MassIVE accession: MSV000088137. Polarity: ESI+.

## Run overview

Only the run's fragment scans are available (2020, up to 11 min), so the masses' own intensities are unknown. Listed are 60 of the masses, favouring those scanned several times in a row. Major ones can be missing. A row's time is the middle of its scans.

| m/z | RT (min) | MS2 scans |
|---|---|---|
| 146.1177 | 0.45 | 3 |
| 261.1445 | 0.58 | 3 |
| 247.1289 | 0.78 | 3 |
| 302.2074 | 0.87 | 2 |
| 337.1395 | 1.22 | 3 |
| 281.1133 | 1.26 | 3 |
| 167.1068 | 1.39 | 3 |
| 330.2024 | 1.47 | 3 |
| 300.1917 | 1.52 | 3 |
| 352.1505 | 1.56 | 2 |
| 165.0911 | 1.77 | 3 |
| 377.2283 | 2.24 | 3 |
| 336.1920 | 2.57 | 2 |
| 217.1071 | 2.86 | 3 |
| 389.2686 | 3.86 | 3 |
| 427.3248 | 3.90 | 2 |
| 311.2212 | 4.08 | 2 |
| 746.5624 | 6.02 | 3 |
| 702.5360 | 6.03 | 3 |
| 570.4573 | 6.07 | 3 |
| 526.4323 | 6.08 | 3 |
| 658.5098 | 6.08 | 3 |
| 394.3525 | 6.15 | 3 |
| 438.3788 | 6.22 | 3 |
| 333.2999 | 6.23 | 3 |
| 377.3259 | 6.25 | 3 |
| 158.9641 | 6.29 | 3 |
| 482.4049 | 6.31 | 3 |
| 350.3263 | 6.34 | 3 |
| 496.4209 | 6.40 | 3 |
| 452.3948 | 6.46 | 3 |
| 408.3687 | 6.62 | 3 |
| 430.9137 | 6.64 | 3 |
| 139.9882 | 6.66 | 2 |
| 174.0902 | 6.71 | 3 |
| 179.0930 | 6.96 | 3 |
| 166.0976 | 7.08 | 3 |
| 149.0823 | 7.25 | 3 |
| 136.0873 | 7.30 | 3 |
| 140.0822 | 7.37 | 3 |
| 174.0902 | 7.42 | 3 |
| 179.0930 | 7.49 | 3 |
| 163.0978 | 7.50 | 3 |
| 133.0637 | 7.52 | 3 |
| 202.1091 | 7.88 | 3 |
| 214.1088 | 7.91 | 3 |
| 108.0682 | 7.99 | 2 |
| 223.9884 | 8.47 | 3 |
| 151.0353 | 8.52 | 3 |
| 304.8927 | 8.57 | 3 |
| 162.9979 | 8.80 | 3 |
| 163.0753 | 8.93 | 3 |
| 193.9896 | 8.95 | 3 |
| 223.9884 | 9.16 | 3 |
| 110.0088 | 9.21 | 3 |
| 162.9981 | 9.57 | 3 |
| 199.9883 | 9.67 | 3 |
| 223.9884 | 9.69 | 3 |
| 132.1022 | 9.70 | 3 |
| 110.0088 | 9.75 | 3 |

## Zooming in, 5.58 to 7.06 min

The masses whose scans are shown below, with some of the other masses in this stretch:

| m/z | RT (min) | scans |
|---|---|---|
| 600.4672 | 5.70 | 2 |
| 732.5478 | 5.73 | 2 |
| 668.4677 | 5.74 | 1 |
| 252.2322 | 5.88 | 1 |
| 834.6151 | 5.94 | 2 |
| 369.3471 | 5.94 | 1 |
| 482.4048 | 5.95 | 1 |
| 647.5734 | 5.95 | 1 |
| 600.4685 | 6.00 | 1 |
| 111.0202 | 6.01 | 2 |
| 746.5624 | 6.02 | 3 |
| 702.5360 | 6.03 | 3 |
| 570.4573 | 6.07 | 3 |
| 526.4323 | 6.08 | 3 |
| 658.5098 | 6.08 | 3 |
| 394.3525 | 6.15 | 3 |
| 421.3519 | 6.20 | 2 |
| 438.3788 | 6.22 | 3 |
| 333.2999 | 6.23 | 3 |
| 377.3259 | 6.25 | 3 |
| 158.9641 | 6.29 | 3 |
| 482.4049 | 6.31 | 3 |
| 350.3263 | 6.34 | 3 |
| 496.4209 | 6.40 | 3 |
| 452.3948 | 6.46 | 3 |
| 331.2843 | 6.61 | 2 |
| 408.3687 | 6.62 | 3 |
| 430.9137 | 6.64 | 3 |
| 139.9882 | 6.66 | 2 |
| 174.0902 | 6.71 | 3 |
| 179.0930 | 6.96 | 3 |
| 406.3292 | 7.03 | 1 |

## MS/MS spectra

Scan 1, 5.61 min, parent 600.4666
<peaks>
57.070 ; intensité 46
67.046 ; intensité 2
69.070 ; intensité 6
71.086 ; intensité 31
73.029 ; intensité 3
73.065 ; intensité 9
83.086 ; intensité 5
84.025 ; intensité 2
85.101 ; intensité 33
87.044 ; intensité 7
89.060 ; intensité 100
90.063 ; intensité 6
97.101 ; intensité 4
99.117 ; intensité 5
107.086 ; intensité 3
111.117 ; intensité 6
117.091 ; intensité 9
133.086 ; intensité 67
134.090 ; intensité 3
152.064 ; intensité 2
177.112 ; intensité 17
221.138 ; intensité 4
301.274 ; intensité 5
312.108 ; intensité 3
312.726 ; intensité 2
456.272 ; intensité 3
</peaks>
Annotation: Putatively Polidocanol (C30H62O10, [M+NH4]+): C(COCCOCCOCCOCCOCCOCCOCCOCCO)OCCCCCCCCCCCC The spectrum does not place double bonds or branches.
Peak formulas, by exact mass: 301.274 C18H37O3+; 221.138 C10H21O5+; 177.112 C8H17O4+; 133.086 C6H13O3+; 117.091 C6H13O2+; 111.117 C8H15+; 99.117 C7H15+; 97.101 C7H13+; 89.060 C4H9O2+; 87.044 C4H7O2+; 85.101 C6H13+; 83.086 C6H11+; 73.065 C4H9O+; 71.086 C5H11+; 69.070 C5H9+; 57.070 C4H9+

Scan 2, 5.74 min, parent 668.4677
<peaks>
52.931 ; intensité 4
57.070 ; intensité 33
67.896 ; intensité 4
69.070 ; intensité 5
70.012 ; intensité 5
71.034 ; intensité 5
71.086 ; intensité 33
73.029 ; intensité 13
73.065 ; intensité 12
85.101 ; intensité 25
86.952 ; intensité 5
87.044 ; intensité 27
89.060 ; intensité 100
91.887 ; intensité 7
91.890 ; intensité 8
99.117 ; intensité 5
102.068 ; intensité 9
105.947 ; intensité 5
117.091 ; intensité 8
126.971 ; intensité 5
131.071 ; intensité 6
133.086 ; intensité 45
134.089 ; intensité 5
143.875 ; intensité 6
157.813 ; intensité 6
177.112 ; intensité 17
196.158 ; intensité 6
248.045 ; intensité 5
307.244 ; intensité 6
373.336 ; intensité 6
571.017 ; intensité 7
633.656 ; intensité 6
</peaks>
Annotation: Fragments with one fitting formula: 133.086 C6H13O3+, 131.071 C6H11O3+, 117.091 C6H13O2+, 89.060 C4H9O2+, 87.044 C4H7O2+, 85.101 C6H13+, 73.065 C4H9O+, 73.029 C3H5O2+, 71.086 C5H11+, 57.070 C4H9+.

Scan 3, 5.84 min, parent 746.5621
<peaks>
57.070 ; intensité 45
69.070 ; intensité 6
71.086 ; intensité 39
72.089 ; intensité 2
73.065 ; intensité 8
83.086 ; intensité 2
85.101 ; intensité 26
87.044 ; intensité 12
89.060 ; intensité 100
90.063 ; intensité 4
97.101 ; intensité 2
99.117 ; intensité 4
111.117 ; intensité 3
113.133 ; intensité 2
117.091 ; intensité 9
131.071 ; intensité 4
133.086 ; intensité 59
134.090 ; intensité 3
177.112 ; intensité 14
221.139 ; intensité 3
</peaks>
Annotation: C37H80NO13+; most likely C37H76O13 as [M+NH4]+. No structure assigned. (p = 0.98).
Peak formulas, by exact mass: 177.112 C8H17O4+; 133.086 C6H13O3+; 117.091 C6H13O2+; 89.060 C4H9O2+; 87.044 C4H7O2+; 85.101 C6H13+; 73.065 C4H9O+; 71.086 C5H11+; 69.070 C5H9+; 57.070 C4H9+

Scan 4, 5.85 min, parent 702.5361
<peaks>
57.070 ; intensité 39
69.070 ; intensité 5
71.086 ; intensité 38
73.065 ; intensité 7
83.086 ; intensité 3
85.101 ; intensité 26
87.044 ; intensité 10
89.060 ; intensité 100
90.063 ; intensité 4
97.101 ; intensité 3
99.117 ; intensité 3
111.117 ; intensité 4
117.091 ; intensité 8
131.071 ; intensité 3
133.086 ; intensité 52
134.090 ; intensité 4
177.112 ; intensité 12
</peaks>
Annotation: C35H76NO12+; most likely C35H72O12 as [M+NH4]+. No structure assigned. (p = 0.96).
Peak formulas, by exact mass: 177.112 C8H17O4+; 133.086 C6H13O3+; 117.091 C6H13O2+; 89.060 C4H9O2+; 87.044 C4H7O2+; 85.101 C6H13+; 73.065 C4H9O+; 71.086 C5H11+; 69.070 C5H9+; 57.070 C4H9+

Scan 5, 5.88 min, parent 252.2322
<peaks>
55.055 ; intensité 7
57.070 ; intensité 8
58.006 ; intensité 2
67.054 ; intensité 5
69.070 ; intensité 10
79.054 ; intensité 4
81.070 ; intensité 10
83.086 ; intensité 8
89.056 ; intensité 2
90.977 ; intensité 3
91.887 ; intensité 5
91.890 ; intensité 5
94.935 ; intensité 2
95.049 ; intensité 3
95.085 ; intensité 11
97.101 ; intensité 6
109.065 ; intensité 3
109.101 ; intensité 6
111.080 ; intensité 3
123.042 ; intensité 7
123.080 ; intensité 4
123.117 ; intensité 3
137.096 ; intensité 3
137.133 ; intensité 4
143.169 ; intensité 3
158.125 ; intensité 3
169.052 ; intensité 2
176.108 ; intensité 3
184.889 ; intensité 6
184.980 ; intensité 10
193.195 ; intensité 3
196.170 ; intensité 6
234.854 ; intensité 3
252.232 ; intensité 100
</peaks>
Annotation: C16H30NO+; most likely C16H29NO as [M+H]+. No structure assigned. (p = 0.83).
Structure candidates for C16H29NO [M+H]+, most likely first: CC(C)CC1NC(=O)CC12CC(C)CC(C)(C)C2 0.06; CC(C)CC1NC(=O)CC12CCCC(C)(C)CC2 0.04; 1-(2-methylpropyl)-6-propan-2-yl-2-azaspiro[4.5]decan-3-one, CC(C)CC1NC(=O)CC12CCCCC2C(C)C 0.03; 8-tert-butyl-1,1-dimethyl-2-azaspiro[4.6]undecan-3-one, CC(C)(C)C1CCCC2(CC1)CC(=O)NC2(C)C 0.03; other 0.84
Peak formulas, by exact mass: 252.232 C16H30NO+ (precursor); 196.170 C12H22NO+; 193.195 C14H25+; 137.133 C10H17+; 137.096 C9H13O+; 123.117 C9H15+; 123.080 C8H11O+; 111.080 C7H11O+; 109.101 C8H13+; 109.065 C7H9O+; 97.101 C7H13+; 95.085 C7H11+; 95.049 C6H7O+; 83.086 C6H11+; 81.070 C6H9+; 79.054 C6H7+; 69.070 C5H9+; 67.054 C5H7+; 57.070 C4H9+; 55.055 C4H7+

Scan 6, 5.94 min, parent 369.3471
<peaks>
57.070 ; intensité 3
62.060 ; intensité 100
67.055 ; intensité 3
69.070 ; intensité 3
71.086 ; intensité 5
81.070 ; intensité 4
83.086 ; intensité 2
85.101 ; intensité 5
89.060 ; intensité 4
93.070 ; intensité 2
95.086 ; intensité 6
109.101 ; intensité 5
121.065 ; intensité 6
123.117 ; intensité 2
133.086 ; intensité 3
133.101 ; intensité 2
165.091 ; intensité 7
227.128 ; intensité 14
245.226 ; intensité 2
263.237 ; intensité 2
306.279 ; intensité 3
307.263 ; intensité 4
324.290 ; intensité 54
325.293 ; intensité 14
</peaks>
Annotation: Best ion formula, uncertain: C22H45N2O2+. (p = 0.58).
Peak formulas, by exact mass: 324.290 C20H38NO2+; 165.091 C10H13O2+; 121.065 C8H9O+; 109.101 C8H13+; 95.086 C7H11+; 85.101 C6H13+; 71.086 C5H11+; 62.060 C2H8NO+

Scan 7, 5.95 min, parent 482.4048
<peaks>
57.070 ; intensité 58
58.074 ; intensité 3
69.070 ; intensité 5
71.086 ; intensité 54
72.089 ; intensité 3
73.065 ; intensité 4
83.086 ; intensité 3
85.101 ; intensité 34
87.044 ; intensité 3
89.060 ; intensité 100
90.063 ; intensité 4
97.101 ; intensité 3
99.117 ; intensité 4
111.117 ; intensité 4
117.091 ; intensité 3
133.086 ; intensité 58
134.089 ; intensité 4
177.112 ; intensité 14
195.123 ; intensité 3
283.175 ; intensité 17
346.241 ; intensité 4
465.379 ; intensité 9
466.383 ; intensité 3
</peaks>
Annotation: C25H56NO7+; most likely C25H52O7 as [M+NH4]+. No structure assigned. (p = 1.00).
Peak formulas, by exact mass: 465.379 C25H53O7+; 283.175 C12H27O7+; 85.101 C6H13+; 71.086 C5H11+; 69.070 C5H9+; 57.070 C4H9+

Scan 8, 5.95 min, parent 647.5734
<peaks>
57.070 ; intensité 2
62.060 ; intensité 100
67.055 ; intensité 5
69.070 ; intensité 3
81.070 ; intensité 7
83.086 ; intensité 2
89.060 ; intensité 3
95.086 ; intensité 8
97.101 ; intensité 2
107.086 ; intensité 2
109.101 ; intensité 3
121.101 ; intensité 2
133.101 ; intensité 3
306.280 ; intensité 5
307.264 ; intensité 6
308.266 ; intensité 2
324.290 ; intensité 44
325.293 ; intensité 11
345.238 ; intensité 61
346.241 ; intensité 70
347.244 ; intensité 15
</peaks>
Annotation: Best ion formula, uncertain: C40H75N2O4+.

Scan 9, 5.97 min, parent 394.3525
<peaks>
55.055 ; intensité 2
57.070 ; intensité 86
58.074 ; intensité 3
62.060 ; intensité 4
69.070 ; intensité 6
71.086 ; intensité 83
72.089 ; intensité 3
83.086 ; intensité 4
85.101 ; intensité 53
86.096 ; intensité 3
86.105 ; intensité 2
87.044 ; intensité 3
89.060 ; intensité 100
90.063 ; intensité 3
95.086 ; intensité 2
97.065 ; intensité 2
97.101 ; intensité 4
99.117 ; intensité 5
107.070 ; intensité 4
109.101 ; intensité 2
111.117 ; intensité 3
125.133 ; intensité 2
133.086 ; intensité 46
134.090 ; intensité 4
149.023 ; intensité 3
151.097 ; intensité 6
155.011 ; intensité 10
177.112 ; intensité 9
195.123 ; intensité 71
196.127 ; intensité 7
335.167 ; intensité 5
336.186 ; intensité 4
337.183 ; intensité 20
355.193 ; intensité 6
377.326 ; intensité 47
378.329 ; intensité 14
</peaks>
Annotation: C21H48NO5+; most likely C21H44O5 as [M+NH4]+. No structure assigned. (p = 0.98).
Peak formulas, by exact mass: 377.326 C21H45O5+; 195.123 C8H19O5+; 151.097 C6H15O4+; 99.117 C7H15+; 85.101 C6H13+; 83.086 C6H11+; 71.086 C5H11+; 69.070 C5H9+; 57.070 C4H9+

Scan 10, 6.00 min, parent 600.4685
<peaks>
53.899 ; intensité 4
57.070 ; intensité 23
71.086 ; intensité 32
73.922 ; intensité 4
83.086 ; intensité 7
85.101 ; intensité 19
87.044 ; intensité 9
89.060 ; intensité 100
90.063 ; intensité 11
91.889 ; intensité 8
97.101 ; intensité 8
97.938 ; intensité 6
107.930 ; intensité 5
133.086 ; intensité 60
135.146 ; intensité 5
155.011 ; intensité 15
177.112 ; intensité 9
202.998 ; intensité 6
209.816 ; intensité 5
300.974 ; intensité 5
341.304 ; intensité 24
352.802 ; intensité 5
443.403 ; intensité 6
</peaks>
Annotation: Level 3: C30H62O10 | [M+NH4]+ | Polidocanol or isomer | CCCCCCCCCCCCOCCOCCOCCOCCOCCOCCOCCOCCOCCO Branching and double-bond position are not determined by this spectrum.
Peak formulas, by exact mass: 177.112 C8H17O4+; 133.086 C6H13O3+; 97.101 C7H13+; 89.060 C4H9O2+; 87.044 C4H7O2+; 85.101 C6H13+; 83.086 C6H11+; 71.086 C5H11+; 57.070 C4H9+

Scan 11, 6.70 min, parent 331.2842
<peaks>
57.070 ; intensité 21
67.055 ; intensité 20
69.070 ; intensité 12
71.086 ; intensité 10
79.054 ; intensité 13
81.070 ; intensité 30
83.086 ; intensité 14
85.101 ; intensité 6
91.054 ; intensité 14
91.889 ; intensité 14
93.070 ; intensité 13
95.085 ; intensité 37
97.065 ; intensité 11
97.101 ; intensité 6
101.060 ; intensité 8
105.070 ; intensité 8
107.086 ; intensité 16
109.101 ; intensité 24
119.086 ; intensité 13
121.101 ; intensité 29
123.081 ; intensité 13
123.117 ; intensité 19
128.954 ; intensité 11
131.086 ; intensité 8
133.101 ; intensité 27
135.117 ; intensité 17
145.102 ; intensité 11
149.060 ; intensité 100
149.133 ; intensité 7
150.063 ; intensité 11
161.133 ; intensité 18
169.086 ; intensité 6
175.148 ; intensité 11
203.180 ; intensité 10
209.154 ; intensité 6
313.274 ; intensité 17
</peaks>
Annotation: The ion is C19H39O4+. (p = 0.92).
Peak formulas, by exact mass: 313.274 C19H37O3+; 175.148 C13H19+; 161.133 C12H17+; 149.133 C11H17+; 145.102 C11H13+; 135.117 C10H15+; 133.101 C10H13+; 131.086 C10H11+; 123.117 C9H15+; 123.081 C8H11O+; 121.101 C9H13+; 119.086 C9H11+; 109.101 C8H13+; 107.086 C8H11+; 105.070 C8H9+; 101.060 C5H9O2+; 97.101 C7H13+; 97.065 C6H9O+; 95.085 C7H11+; 93.070 C7H9+; 91.054 C7H7+; 85.101 C6H13+; 83.086 C6H11+; 81.070 C6H9+; 79.054 C6H7+; 71.086 C5H11+; 69.070 C5H9+; 67.055 C5H7+; 57.070 C4H9+

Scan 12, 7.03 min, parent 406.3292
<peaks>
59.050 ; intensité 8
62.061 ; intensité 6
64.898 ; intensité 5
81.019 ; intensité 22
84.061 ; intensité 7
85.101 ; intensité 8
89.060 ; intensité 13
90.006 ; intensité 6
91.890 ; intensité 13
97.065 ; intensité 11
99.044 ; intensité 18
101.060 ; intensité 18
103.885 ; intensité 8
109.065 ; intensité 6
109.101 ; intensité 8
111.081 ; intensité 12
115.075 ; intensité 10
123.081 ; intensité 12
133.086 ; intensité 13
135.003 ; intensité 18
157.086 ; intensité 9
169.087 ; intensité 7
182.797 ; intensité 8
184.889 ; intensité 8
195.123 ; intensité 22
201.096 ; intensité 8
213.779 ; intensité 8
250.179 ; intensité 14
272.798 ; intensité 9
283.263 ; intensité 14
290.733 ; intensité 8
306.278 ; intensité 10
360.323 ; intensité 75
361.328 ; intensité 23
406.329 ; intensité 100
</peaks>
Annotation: C23H45NNaO3+; most likely C23H45NO3 as [M+Na]+. No structure assigned. This ion alone may not settle the call. (p = 0.89).
Peak formulas, by exact mass: 406.329 C23H45NNaO3+ (precursor); 360.323 C22H43NNaO+; 306.278 C18H37NNaO+; 283.263 C18H35O2+; 250.179 C13H25NNaO2+; 169.087 C9H13O3+; 157.086 C8H13O3+; 123.081 C8H11O+; 115.075 C6H11O2+; 111.081 C7H11O+; 109.101 C8H13+; 109.065 C7H9O+; 101.060 C5H9O2+; 99.044 C5H7O2+; 97.065 C6H9O+; 85.101 C6H13+; 62.061 C2H8NO+; 59.050 C3H7O+

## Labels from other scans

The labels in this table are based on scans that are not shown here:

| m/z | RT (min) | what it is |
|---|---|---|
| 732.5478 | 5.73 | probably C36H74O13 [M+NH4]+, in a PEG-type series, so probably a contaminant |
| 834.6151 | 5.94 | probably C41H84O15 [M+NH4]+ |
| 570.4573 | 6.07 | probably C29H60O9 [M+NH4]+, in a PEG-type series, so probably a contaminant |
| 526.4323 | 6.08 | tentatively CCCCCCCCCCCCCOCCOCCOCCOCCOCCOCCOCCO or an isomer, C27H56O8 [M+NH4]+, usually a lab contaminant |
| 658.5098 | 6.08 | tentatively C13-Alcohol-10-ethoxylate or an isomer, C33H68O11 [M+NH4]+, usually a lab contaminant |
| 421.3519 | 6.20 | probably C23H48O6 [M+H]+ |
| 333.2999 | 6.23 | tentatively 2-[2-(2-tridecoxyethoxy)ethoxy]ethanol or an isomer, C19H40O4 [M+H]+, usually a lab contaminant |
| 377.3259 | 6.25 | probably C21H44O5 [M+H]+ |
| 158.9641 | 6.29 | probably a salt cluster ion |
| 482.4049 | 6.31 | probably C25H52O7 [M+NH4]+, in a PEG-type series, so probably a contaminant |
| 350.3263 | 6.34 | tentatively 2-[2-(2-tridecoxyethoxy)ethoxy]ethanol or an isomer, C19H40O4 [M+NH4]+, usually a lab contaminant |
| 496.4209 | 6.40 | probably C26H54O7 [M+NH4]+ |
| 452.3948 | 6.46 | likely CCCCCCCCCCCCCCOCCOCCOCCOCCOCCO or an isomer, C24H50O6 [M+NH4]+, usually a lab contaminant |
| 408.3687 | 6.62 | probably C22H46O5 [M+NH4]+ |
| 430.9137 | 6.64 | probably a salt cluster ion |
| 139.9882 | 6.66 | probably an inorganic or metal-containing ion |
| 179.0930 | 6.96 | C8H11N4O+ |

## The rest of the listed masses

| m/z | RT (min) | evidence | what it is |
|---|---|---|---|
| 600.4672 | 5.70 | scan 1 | putatively Polidocanol or an isomer, C30H62O10 [M+NH4]+, usually a lab contaminant |
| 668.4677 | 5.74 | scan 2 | unlabelled |
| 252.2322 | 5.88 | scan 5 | probably C16H29NO [M+H]+ |
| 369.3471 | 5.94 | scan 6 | tentatively C22H45N2O2+ |
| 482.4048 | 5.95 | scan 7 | probably C25H52O7 [M+NH4]+, in a PEG-type series, so probably a contaminant |
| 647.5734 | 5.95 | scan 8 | tentatively C40H75N2O4+ |
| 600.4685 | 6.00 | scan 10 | tentatively Polidocanol or an isomer, C30H62O10 [M+NH4]+, usually a lab contaminant |
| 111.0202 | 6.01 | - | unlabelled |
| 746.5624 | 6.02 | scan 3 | probably C37H76O13 [M+NH4]+ |
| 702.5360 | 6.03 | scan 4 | probably C35H72O12 [M+NH4]+ |
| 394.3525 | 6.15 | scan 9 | probably C21H44O5 [M+NH4]+, in a PEG-type series, so probably a contaminant |
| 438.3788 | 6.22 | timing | probably [M+NH4]+ of the molecule that gives 421.3519 (C23H48O6) |
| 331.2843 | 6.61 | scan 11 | C19H39O4+ |
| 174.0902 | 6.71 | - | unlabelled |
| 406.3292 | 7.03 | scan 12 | probably C23H45NO3 [M+Na]+ |

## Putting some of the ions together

- At 6.20 min, 2 masses probably come from one molecule, C23H48O6: 421.3519 [M+H]+ and 438.3788 [M+NH4]+.